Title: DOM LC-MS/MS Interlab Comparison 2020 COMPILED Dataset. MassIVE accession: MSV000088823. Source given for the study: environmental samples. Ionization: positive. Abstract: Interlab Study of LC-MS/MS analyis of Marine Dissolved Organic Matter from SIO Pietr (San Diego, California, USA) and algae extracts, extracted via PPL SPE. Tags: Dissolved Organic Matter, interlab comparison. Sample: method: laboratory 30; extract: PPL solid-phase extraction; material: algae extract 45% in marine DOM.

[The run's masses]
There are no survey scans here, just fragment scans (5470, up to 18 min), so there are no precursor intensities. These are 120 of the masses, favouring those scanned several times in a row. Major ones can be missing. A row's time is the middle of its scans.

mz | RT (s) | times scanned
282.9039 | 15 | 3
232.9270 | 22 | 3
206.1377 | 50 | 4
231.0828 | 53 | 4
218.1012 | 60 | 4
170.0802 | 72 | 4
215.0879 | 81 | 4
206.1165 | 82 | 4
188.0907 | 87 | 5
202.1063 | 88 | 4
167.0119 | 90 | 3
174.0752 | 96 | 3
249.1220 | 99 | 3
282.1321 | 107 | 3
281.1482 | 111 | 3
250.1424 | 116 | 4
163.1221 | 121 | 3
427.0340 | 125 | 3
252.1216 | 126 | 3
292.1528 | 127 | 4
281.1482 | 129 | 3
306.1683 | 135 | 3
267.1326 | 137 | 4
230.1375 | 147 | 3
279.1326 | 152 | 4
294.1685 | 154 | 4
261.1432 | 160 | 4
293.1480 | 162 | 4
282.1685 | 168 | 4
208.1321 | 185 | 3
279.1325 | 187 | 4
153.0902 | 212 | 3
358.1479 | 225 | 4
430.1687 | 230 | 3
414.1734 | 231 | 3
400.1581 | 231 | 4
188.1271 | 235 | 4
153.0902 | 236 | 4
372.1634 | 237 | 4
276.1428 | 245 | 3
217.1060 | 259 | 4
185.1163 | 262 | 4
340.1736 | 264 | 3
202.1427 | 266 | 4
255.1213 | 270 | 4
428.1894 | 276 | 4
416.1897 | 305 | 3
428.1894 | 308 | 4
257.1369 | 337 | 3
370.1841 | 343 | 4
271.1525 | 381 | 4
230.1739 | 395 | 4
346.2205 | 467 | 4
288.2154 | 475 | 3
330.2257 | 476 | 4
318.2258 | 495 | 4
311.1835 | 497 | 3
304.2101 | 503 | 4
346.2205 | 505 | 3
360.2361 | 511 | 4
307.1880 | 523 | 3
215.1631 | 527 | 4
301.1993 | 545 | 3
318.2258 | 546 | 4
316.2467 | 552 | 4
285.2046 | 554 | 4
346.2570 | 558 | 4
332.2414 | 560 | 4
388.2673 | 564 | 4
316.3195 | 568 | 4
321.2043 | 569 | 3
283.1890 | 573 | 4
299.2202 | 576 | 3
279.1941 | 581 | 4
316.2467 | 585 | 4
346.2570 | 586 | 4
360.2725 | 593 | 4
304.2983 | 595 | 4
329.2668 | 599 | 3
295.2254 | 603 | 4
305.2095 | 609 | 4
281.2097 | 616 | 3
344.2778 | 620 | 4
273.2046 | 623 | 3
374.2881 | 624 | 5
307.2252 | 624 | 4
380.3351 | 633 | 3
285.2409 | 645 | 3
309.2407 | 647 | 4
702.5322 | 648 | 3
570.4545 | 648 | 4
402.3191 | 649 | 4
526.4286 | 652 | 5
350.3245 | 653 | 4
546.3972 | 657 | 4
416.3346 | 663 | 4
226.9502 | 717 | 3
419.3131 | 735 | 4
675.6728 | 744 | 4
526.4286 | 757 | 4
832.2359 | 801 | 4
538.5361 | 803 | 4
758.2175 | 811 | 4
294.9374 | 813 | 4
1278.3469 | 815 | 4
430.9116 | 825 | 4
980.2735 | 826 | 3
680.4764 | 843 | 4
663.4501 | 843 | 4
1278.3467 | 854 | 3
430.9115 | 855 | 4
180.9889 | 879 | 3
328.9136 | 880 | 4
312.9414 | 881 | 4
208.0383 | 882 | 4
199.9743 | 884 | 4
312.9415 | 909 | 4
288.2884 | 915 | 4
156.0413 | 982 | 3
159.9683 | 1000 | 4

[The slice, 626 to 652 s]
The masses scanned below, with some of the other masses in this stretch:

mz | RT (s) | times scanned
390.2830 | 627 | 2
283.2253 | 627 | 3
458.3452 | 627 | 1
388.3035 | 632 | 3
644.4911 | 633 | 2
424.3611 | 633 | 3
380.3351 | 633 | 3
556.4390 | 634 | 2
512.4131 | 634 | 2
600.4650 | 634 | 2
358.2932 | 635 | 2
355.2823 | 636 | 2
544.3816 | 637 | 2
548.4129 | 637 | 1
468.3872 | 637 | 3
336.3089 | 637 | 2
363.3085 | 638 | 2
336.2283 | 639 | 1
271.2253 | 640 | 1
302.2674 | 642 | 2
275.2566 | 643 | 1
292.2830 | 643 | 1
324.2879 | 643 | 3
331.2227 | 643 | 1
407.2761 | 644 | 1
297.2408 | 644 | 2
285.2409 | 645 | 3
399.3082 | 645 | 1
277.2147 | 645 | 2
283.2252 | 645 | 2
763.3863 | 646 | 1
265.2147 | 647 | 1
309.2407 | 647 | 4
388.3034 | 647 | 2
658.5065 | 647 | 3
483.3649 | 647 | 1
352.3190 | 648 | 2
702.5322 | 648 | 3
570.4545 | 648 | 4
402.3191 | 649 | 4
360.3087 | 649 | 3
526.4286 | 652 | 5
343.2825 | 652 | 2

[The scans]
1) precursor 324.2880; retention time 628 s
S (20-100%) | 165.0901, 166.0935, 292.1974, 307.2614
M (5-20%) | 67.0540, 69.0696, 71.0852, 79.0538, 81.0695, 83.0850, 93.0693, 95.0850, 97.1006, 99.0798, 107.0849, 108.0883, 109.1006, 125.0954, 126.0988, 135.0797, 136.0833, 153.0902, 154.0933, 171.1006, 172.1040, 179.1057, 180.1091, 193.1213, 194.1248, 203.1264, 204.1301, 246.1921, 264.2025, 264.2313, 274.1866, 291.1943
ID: Tentative composition C20H38NO2+. Some main peaks are unassigned, so the spectrum may be mixed.

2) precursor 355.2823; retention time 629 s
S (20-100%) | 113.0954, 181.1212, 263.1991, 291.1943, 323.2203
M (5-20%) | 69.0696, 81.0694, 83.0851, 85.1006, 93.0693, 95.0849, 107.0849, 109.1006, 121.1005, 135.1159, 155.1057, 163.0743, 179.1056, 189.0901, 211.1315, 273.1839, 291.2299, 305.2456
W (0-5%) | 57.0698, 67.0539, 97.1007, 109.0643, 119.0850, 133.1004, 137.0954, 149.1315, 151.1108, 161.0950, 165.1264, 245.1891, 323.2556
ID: Likely formula C21H38O4 ([M+H]+, ion C21H39O4+). Some main peaks are unassigned, so the spectrum may be mixed.

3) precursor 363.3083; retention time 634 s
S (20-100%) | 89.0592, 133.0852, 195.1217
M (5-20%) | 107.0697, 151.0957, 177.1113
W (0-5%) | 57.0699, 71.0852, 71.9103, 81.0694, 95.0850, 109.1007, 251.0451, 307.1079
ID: Likely formula C20H42O5 ([M+H]+, ion C20H43O5+). Confidence 0.98. Likely class: Organooxygen compounds.
Assigned peaks:
- 195.1217 = C8H19O5+ (loss of C12H24)
- 151.0957 = C6H15O4+
- 107.0697 = C4H11O3+

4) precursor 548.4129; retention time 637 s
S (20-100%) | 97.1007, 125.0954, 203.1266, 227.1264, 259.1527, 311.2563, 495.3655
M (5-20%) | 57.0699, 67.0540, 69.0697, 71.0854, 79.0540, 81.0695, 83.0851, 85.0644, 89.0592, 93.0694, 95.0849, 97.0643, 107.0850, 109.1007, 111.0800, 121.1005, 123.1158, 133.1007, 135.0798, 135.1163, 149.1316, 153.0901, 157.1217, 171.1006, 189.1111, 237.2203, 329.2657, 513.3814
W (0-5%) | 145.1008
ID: Likely formula C29H54O8 ([M+NH4]+, ion C29H58NO8+). Confidence 1.00.
Assigned peaks:
- 495.3655 = C29H51O6+ (loss of 2 H2O + NH3)
- 311.2563 = C19H35O3+
- 259.1527 = C13H23O5+
- 237.2203 = C16H29O+
- 227.1264 = C12H19O4+
- 203.1266 = C10H19O4+
- 189.1111 = C9H17O4+
- 171.1006 = C9H15O3+
- 157.1217 = C9H17O2+
- 153.0901 = C9H13O2+
- 149.1316 = C11H17+
- 145.1008 = C11H13+
- 135.1163 = C10H15+
- 135.0798 = C9H11O+
- 133.1007 = C10H13+
- 125.0954 = C8H13O+
- 123.1158 = C9H15+
- 121.1005 = C9H13+
- 111.0800 = C7H11O+
- 109.1007 = C8H13+
- 107.0850 = C8H11+
- 97.1007 = C7H13+
- 97.0643 = C6H9O+
- 95.0849 = C7H11+
- 93.0694 = C7H9+
- 85.0644 = C5H9O+
- 83.0851 = C6H11+
- 81.0695 = C6H9+
- 79.0540 = C6H7+
- 71.0854 = C5H11+
- 69.0697 = C5H9+
- 67.0540 = C5H7+
- 57.0699 = C4H9+

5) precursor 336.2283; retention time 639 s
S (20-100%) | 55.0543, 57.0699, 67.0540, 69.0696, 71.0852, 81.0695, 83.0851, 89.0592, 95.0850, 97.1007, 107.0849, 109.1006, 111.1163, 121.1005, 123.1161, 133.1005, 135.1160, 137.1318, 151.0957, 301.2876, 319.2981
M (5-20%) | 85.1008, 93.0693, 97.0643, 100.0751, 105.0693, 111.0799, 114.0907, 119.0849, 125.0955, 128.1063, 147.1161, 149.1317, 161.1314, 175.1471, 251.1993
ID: Low-mass fragments fit 161.1314 C12H17+, 149.1317 C11H17+, 147.1161 C11H15+, 137.1318 C10H17+, 135.1160 C10H15+, 133.1005 C10H13+, 128.1063 C7H14NO+, 125.0955 C8H13O+, 123.1161 C9H15+, 121.1005 C9H13+, 119.0849 C9H11+, 114.0907 C6H12NO+, 111.1163 C8H15+, 111.0799 C7H11O+, 109.1006 C8H13+, 107.0849 C8H11+, 105.0693 C8H9+, 100.0751 C5H10NO+, 97.1007 C7H13+, 97.0643 C6H9O+, 95.0850 C7H11+, 93.0693 C7H9+, 89.0592 C4H9O2+, 85.1008 C6H13+, 83.0851 C6H11+, 81.0695 C6H9+, 71.0852 C5H11+, 69.0696 C5H9+, 67.0540 C5H7+, 57.0699 C4H9+, 55.0543 C4H7+.

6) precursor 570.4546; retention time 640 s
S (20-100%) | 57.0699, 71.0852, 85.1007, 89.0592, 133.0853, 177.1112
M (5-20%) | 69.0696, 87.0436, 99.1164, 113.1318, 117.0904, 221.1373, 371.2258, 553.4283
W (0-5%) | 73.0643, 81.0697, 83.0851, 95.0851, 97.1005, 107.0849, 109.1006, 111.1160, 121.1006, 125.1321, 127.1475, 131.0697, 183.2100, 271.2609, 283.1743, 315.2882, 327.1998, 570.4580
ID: [M+NH4]+ of C29H60O9; a weak lead is CCCCCCCCCCCCCOCCOCCOCCOCCOCCOCCOCCOCCO or something close to it. Confidence 0.52. Likely class: Organooxygen compounds.
Assigned peaks:
- 570.4580 = C29H64NO9+ (precursor)
- 553.4283 = C29H61O9+ (loss of NH3)
- 371.2258 = C16H35O9+ (loss of C13H29N)
- 221.1373 = C10H21O5+
- 177.1112 = C8H17O4+
- 133.0853 = C6H13O3+
- 117.0904 = C6H13O2+
- 113.1318 = C8H17+
- 111.1160 = C8H15+
- 99.1164 = C7H15+
- 89.0592 = C4H9O2+
- 87.0436 = C4H7O2+
- 85.1007 = C6H13+
- 73.0643 = C4H9O+
- 71.0852 = C5H11+
- 69.0696 = C5H9+
- 57.0699 = C4H9+
Ranked candidates for C29H60O9 [M+NH4]+:
- 0.41 CCCCCCCCCCCCCOCCOCCOCCOCCOCCOCCOCCOCCO
- 0.10 CC(C)CCCCCCCCCCOCCOCCOCCOCCOCCOCCOCCOCCO
- 0.49 not listed

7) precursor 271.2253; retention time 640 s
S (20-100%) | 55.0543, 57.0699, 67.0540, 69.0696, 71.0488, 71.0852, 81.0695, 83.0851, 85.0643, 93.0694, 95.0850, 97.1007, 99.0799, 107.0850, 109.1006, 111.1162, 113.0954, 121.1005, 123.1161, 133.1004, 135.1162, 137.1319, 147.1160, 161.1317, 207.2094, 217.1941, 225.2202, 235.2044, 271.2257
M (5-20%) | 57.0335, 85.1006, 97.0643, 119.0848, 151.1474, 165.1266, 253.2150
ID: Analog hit: 8-hydroxy-8-(3-octyloxiran-2-yl)octanoic acid | CCCCCCCCC1OC1C(O)CCCCCCC(=O)O | [M+H-H2O]+ | delta -26.0157 | -C2H2. That gives C16H31O3+. The scaffold is a hypothesis.
Assigned peaks:
- 271.2257 = C16H31O3+ (precursor)
- 253.2150 = C16H29O2+ (loss of H2O)
- 235.2044 = C16H27O+ (loss of 2 H2O)
- 225.2202 = C15H29O+ (loss of CH2O2)
- 217.1941 = C16H25+ (loss of 3 H2O)
- 207.2094 = C15H27+ (loss of CH2O2 + H2O)
- 151.1474 = C11H19+ (loss of C5H12O3)
- 147.1160 = C11H15+
- 137.1319 = C10H17+ (loss of C6H14O3)
- 135.1162 = C10H15+
- 133.1004 = C10H13+
- 123.1161 = C9H15+ (loss of C7H16O3)
- 121.1005 = C9H13+
- 119.0848 = C9H11+
- 111.1162 = C8H15+ (loss of C8H16O3)
- 109.1006 = C8H13+ (loss of C8H18O3)
- 107.0850 = C8H11+
- 99.0799 = C6H11O+ (loss of C10H20O2)
- 97.1007 = C7H13+ (loss of C9H18O3)
- 97.0643 = C6H9O+ (loss of C10H22O2)
- 95.0850 = C7H11+ (loss of C9H20O3)
- 93.0694 = C7H9+
- 85.1006 = C6H13+ (loss of C10H18O3)
- 85.0643 = C5H9O+ (loss of C11H22O2)
- 83.0851 = C6H11+ (loss of C10H20O3)
- 81.0695 = C6H9+ (loss of C10H22O3)
- 71.0852 = C5H11+
- 71.0488 = C4H7O+
- 69.0696 = C5H9+
- 67.0540 = C5H7+
- 57.0699 = C4H9+
- 55.0543 = C4H7+

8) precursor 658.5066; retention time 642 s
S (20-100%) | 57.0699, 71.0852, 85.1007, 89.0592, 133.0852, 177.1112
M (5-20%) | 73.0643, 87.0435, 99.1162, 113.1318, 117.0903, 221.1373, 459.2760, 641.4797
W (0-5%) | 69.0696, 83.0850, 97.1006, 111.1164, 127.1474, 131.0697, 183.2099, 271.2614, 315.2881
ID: [M+NH4]+ of C33H68O11; a weak lead is C13-Alcohol-10-ethoxylate, CCCCCCCCCCCCCOCCOCCOCCOCCOCCOCCOCCOCCOCCOCCO or something close to it. Confidence 0.53. Likely class: Organooxygen compounds.
Assigned peaks:
- 641.4797 = C33H69O11+ (loss of NH3)
- 221.1373 = C10H21O5+
- 177.1112 = C8H17O4+
- 133.0852 = C6H13O3+
- 117.0903 = C6H13O2+
- 113.1318 = C8H17+
- 99.1162 = C7H15+
- 89.0592 = C4H9O2+
- 87.0435 = C4H7O2+
- 85.1007 = C6H13+
- 73.0643 = C4H9O+
- 71.0852 = C5H11+
- 57.0699 = C4H9+
Ranked candidates for C33H68O11 [M+NH4]+:
- 0.38 C13-Alcohol-10-ethoxylate, CCCCCCCCCCCCCOCCOCCOCCOCCOCCOCCOCCOCCOCCOCCO
- 0.04 CC(C)CCCCCCCCCCOCCOCCOCCOCCOCCOCCOCCOCCOCCOCCO
- 0.58 not listed

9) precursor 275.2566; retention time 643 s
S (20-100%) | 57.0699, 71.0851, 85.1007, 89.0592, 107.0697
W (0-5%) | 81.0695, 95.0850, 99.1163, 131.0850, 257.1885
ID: [M+H]+ of C16H34O3; probably 2-(2-dodecoxyethoxy)ethanol, CCCCCCCCCCCCOCCOCCO or a near isomer. Confidence 0.76.
Assigned peaks:
- 107.0697 = C4H11O3+ (loss of C12H24)
- 95.0850 = C7H11+
- 85.1007 = C6H13+ (loss of C10H22O3)
- 71.0851 = C5H11+
- 57.0699 = C4H9+

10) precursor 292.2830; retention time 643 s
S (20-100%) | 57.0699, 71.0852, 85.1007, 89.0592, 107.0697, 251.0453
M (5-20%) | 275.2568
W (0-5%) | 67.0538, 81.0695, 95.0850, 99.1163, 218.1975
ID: Elutes with scan 9, and the two masses fit one molecule, C16H34O3, as [M+H]+ there and [M+NH4]+ here. [M+NH4]+ of C16H34O3; probably 2-(2-dodecoxyethoxy)ethanol, CCCCCCCCCCCCOCCOCCO or a near isomer. Confidence 0.74. Likely class: Organooxygen compounds.
Assigned peaks:
- 275.2568 = C16H35O3+ (loss of NH3)
- 107.0697 = C4H11O3+ (loss of C12H27N)
- 85.1007 = C6H13+
- 81.0695 = C6H9+
- 71.0852 = C5H11+
- 57.0699 = C4H9+

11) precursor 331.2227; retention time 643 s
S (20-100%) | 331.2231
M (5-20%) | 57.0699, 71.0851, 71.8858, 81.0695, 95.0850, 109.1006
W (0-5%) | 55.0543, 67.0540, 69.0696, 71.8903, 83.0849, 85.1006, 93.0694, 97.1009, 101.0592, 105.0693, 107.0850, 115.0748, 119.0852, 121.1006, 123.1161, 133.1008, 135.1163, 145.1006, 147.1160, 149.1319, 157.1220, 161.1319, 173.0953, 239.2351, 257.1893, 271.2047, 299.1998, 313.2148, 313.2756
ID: A weak lead: FA 18:3;O methyl ester, C19H32O3, [M+Na]+. Another ion of the same compound would help confirm this. Confidence 0.60.
Assigned peaks:
- 331.2231 = C19H32NaO3+ (precursor)
- 271.2047 = C19H27O+
- 257.1893 = C18H25O+
- 239.2351 = C16H31O+ (loss of C3HNaO2)
- 173.0953 = C12H13O+
- 161.1319 = C12H17+ (loss of C7H15NaO3)
- 157.1220 = C9H17O2+ (loss of C10H15NaO)
- 149.1319 = C11H17+ (loss of C8H15NaO3)
- 147.1160 = C11H15+ (loss of C8H17NaO3)
- 145.1006 = C11H13+
- 135.1163 = C10H15+ (loss of C9H17NaO3)
- 133.1008 = C10H13+ (loss of C9H19NaO3)
- 123.1161 = C9H15+
- 121.1006 = C9H13+
- 119.0852 = C9H11+
- 115.0748 = C6H11O2+
- 109.1006 = C8H13+
- 107.0850 = C8H11+
- 105.0693 = C8H9+
- 101.0592 = C5H9O2+
- 97.1009 = C7H13+
- 95.0850 = C7H11+
- 93.0694 = C7H9+
- 85.1006 = C6H13+
- 83.0849 = C6H11+
- 81.0695 = C6H9+
- 71.0851 = C5H11+
- 69.0696 = C5H9+
- 67.0540 = C5H7+
- 57.0699 = C4H9+
- 55.0543 = C4H7+

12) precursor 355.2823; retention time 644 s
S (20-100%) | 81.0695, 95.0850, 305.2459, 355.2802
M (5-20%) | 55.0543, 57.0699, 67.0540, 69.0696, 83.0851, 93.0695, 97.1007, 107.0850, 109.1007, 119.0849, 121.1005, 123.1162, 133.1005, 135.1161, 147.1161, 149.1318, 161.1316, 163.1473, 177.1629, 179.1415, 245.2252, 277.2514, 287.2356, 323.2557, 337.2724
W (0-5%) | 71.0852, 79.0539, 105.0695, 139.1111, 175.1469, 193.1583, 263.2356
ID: Likely formula C21H38O4 ([M+H]+, ion C21H39O4+). Confidence 0.91.
Assigned peaks:
- 355.2802 = C21H39O4+ (precursor)
- 337.2724 = C21H37O3+ (loss of H2O)
- 323.2557 = C20H35O3+ (loss of CH4O)
- 305.2459 = C20H33O2+
- 287.2356 = C20H31O+
- 277.2514 = C19H33O+ (loss of C2H6O3)
- 263.2356 = C18H31O+ (loss of C3H8O3)
- 245.2252 = C18H29+
- 193.1583 = C13H21O+ (loss of C8H18O3)
- 179.1415 = C12H19O+ (loss of C9H20O3)
- 177.1629 = C13H21+ (loss of C8H18O4)
- 175.1469 = C13H19+
- 163.1473 = C12H19+ (loss of C9H20O4)
- 161.1316 = C12H17+
- 149.1318 = C11H17+
- 147.1161 = C11H15+
- 139.1111 = C9H15O+
- 135.1161 = C10H15+
- 133.1005 = C10H13+
- 123.1162 = C9H15+
- 121.1005 = C9H13+
- 119.0849 = C9H11+
- 109.1007 = C8H13+
- 107.0850 = C8H11+
- 105.0695 = C8H9+
- 97.1007 = C7H13+
- 95.0850 = C7H11+
- 93.0695 = C7H9+
- 83.0851 = C6H11+
- 81.0695 = C6H9+
- 79.0539 = C6H7+
- 71.0852 = C5H11+
- 69.0696 = C5H9+
- 67.0540 = C5H7+
- 57.0699 = C4H9+
- 55.0543 = C4H7+

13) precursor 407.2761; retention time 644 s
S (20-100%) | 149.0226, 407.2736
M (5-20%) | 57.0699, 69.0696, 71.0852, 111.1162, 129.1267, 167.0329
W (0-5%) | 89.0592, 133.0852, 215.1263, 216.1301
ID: Likely formula C24H38O5 ([M+H]+, ion C24H39O5+). Confidence 0.97. Likely class: Benzene and substituted derivatives.
Assigned peaks:
- 407.2736 = C24H39O5+ (precursor)
- 167.0329 = C8H7O4+
- 149.0226 = C8H5O3+
- 129.1267 = C8H17O+
- 111.1162 = C8H15+
- 71.0852 = C5H11+
- 69.0696 = C5H9+
- 57.0699 = C4H9+

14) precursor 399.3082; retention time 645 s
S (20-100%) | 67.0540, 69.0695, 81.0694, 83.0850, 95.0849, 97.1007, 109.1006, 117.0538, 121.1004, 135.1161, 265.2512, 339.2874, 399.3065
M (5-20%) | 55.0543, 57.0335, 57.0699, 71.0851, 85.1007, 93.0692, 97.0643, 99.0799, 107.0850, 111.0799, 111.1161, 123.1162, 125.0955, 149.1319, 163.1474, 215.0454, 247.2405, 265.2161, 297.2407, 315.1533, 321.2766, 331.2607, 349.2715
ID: Tentative composition C23H43O5+.
Assigned peaks:
- 399.3065 = C23H43O5+ (precursor)
- 349.2715 = C22H37O3+
- 339.2874 = C21H39O3+ (loss of C2H4O2)
- 331.2607 = C22H35O2+
- 321.2766 = C21H37O2+ (loss of C2H6O3)
- 297.2407 = C18H33O3+ (loss of C5H10O2)
- 265.2512 = C18H33O+ (loss of C5H10O4)
- 247.2405 = C18H31+ (loss of C5H12O5)
- 163.1474 = C12H19+
- 149.1319 = C11H17+
- 135.1161 = C10H15+
- 125.0955 = C8H13O+
- 123.1162 = C9H15+
- 121.1004 = C9H13+
- 117.0538 = C5H9O3+
- 111.1161 = C8H15+
- 111.0799 = C7H11O+
- 109.1006 = C8H13+
- 107.0850 = C8H11+
- 99.0799 = C6H11O+
- 97.1007 = C7H13+
- 97.0643 = C6H9O+
- 95.0849 = C7H11+
- 93.0692 = C7H9+
- 85.1007 = C6H13+
- 83.0850 = C6H11+
- 81.0694 = C6H9+
- 71.0851 = C5H11+
- 69.0695 = C5H9+
- 67.0540 = C5H7+
- 57.0699 = C4H9+
- 57.0335 = C3H5O+
- 55.0543 = C4H7+

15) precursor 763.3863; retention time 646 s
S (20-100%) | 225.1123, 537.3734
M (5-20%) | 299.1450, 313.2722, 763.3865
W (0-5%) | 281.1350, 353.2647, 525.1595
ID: A weak lead: SQDG 26:1;O2, C35H64O14S, [M+Na]+. Confidence 0.51.
Assigned peaks:
- 763.3865 = C35H64NaO14S+ (precursor)
- 537.3734 = C29H54NaO7+
- 313.2722 = C19H37O3+

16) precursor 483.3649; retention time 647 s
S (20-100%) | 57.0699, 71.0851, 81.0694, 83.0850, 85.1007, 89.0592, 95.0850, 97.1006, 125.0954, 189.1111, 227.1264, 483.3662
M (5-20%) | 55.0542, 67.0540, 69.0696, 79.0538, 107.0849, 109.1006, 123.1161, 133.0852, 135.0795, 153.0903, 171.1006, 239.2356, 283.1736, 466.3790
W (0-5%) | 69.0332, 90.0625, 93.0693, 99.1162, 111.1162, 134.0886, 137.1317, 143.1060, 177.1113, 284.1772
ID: Tentative composition C28H51O6+. Another ion of the same compound would help confirm this. Confidence 0.84.
Assigned peaks:
- 483.3662 = C28H51O6+ (precursor)
- 239.2356 = C16H31O+
- 227.1264 = C12H19O4+
- 189.1111 = C9H17O4+
- 171.1006 = C9H15O3+
- 153.0903 = C9H13O2+
- 143.1060 = C8H15O2+
- 137.1317 = C10H17+
- 135.0795 = C9H11O+
- 125.0954 = C8H13O+
- 123.1161 = C9H15+
- 111.1162 = C8H15+
- 109.1006 = C8H13+
- 107.0849 = C8H11+
- 99.1162 = C7H15+
- 97.1006 = C7H13+
- 95.0850 = C7H11+
- 93.0693 = C7H9+
- 85.1007 = C6H13+
- 83.0850 = C6H11+
- 81.0694 = C6H9+
- 79.0538 = C6H7+
- 71.0851 = C5H11+
- 69.0696 = C5H9+
- 69.0332 = C4H5O+
- 67.0540 = C5H7+
- 57.0699 = C4H9+
- 55.0542 = C4H7+

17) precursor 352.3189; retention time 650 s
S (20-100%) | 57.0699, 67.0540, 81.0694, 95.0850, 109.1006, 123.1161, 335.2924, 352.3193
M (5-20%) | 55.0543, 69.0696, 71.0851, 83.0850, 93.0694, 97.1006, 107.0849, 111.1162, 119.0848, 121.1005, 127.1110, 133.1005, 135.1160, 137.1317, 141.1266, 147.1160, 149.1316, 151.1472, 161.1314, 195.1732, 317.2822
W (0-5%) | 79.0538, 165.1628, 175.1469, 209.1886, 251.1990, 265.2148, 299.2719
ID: A weak lead: FA 22:3, C22H38O2, [M+NH4]+. Confidence 0.51.
Assigned peaks:
- 352.3193 = C22H42NO2+ (precursor)
- 335.2924 = C22H39O2+ (loss of NH3)
- 317.2822 = C22H37O+ (loss of H2O + NH3)
- 299.2719 = C22H35+ (loss of 2 H2O + NH3)
- 251.1990 = C16H27O2+ (loss of C6H15N)
- 209.1886 = C14H25O+ (loss of C8H17NO)
- 195.1732 = C13H23O+ (loss of C9H19NO)
- 175.1469 = C13H19+
- 161.1314 = C12H17+
- 151.1472 = C11H19+
- 149.1316 = C11H17+
- 147.1160 = C11H15+
- 141.1266 = C9H17O+
- 137.1317 = C10H17+
- 135.1160 = C10H15+
- 133.1005 = C10H13+
- 127.1110 = C8H15O+
- 123.1161 = C9H15+
- 121.1005 = C9H13+
- 119.0848 = C9H11+
- 111.1162 = C8H15+
- 109.1006 = C8H13+
- 107.0849 = C8H11+
- 97.1006 = C7H13+
- 95.0850 = C7H11+
- 93.0694 = C7H9+
- 83.0850 = C6H11+
- 81.0694 = C6H9+
- 79.0538 = C6H7+
- 71.0851 = C5H11+
- 69.0696 = C5H9+
- 67.0540 = C5H7+
- 57.0699 = C4H9+
- 55.0543 = C4H7+

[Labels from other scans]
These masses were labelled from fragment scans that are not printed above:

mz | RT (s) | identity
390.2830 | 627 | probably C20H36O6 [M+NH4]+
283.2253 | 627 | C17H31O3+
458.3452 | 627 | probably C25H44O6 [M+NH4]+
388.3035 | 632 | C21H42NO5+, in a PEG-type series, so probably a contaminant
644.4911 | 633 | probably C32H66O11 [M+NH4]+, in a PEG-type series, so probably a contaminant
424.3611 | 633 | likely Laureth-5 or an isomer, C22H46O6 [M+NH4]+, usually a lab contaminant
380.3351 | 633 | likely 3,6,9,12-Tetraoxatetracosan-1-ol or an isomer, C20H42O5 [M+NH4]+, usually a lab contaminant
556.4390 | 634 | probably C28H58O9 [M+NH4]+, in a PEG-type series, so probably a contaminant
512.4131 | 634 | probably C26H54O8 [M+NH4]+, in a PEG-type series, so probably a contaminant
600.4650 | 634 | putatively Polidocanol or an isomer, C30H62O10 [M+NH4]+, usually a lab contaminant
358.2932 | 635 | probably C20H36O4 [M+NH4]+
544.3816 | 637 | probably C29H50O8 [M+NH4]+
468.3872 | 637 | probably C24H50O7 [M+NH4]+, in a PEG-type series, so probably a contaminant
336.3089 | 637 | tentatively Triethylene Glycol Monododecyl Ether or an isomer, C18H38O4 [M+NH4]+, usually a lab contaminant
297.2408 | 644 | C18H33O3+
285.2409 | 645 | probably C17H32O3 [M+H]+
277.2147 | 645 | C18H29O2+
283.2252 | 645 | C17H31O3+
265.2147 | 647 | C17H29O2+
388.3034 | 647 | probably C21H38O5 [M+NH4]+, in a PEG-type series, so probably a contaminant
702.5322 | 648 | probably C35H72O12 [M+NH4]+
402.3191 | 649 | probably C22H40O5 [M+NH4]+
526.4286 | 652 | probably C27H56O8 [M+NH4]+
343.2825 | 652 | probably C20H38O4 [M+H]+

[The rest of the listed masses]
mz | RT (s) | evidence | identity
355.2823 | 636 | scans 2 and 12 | probably C21H38O4 [M+H]+ (the spectrum may be mixed)
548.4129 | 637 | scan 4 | probably C29H54O8 [M+NH4]+
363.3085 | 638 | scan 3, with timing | probably [M+H]+ of the molecule that gives 380.3351 (likely 3,6,9,12-Tetraoxatetracosan-1-ol or an isomer), usually a lab contaminant
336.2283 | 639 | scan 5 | no label
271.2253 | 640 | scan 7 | C16H31O3+
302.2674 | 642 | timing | probably [M+NH4]+ of the molecule that gives 285.2409 (C17H32O3)
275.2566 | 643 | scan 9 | likely 2-(2-dodecoxyethoxy)ethanol or an isomer, C16H34O3 [M+H]+, usually a lab contaminant
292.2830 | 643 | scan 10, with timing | probably [M+NH4]+ of the molecule that gives 275.2566 (likely 2-(2-dodecoxyethoxy)ethanol or an isomer), usually a lab contaminant
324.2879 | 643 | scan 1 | tentatively C20H38NO2+ (the spectrum may be mixed)
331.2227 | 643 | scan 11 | tentatively FA 18:3;O methyl ester, C19H32O3 [M+Na]+
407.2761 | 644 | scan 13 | probably C24H38O5 [M+H]+
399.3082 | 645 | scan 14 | tentatively C23H43O5+
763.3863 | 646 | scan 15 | tentatively SQDG 26:1;O2, C35H64O14S [M+Na]+
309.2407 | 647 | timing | probably [M+H]+ of the molecule that gives 331.2227 (tentatively FA 18:3;O methyl ester)
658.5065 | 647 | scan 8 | tentatively C13-Alcohol-10-ethoxylate or an isomer, C33H68O11 [M+NH4]+, usually a lab contaminant
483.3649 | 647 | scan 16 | tentatively C28H51O6+
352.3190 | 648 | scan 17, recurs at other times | tentatively FA 22:3, C22H38O2 [M+NH4]+ (perhaps background, or a peak's tail)
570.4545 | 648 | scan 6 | tentatively CCCCCCCCCCCCCOCCOCCOCCOCCOCCOCCOCCOCCO or an isomer, C29H60O9 [M+NH4]+, usually a lab contaminant
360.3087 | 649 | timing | probably [M+NH4]+ of the molecule that gives 343.2825 (C20H38O4)

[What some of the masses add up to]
- At 633 s, 2 masses probably come from one molecule, likely 3,6,9,12-Tetraoxatetracosan-1-ol or an isomer (C20H42O5), usually a lab contaminant: 380.3351 [M+NH4]+ and 363.3085 [M+H]+.
- At 643 s, 2 masses probably come from one molecule, likely 2-(2-dodecoxyethoxy)ethanol or an isomer (C16H34O3), usually a lab contaminant: 275.2566 [M+H]+ and 292.2830 [M+NH4]+.
- At 643 s, 2 masses probably come from one molecule, tentatively FA 18:3;O methyl ester (C19H32O3): 331.2227 [M+Na]+ and 309.2407 [M+H]+.
- At 645 s, 2 masses probably come from one molecule, C17H32O3: 285.2409 [M+H]+ and 302.2674 [M+NH4]+.
- At 652 s, 2 masses probably come from one molecule, C20H38O4: 343.2825 [M+H]+ and 360.3087 [M+NH4]+.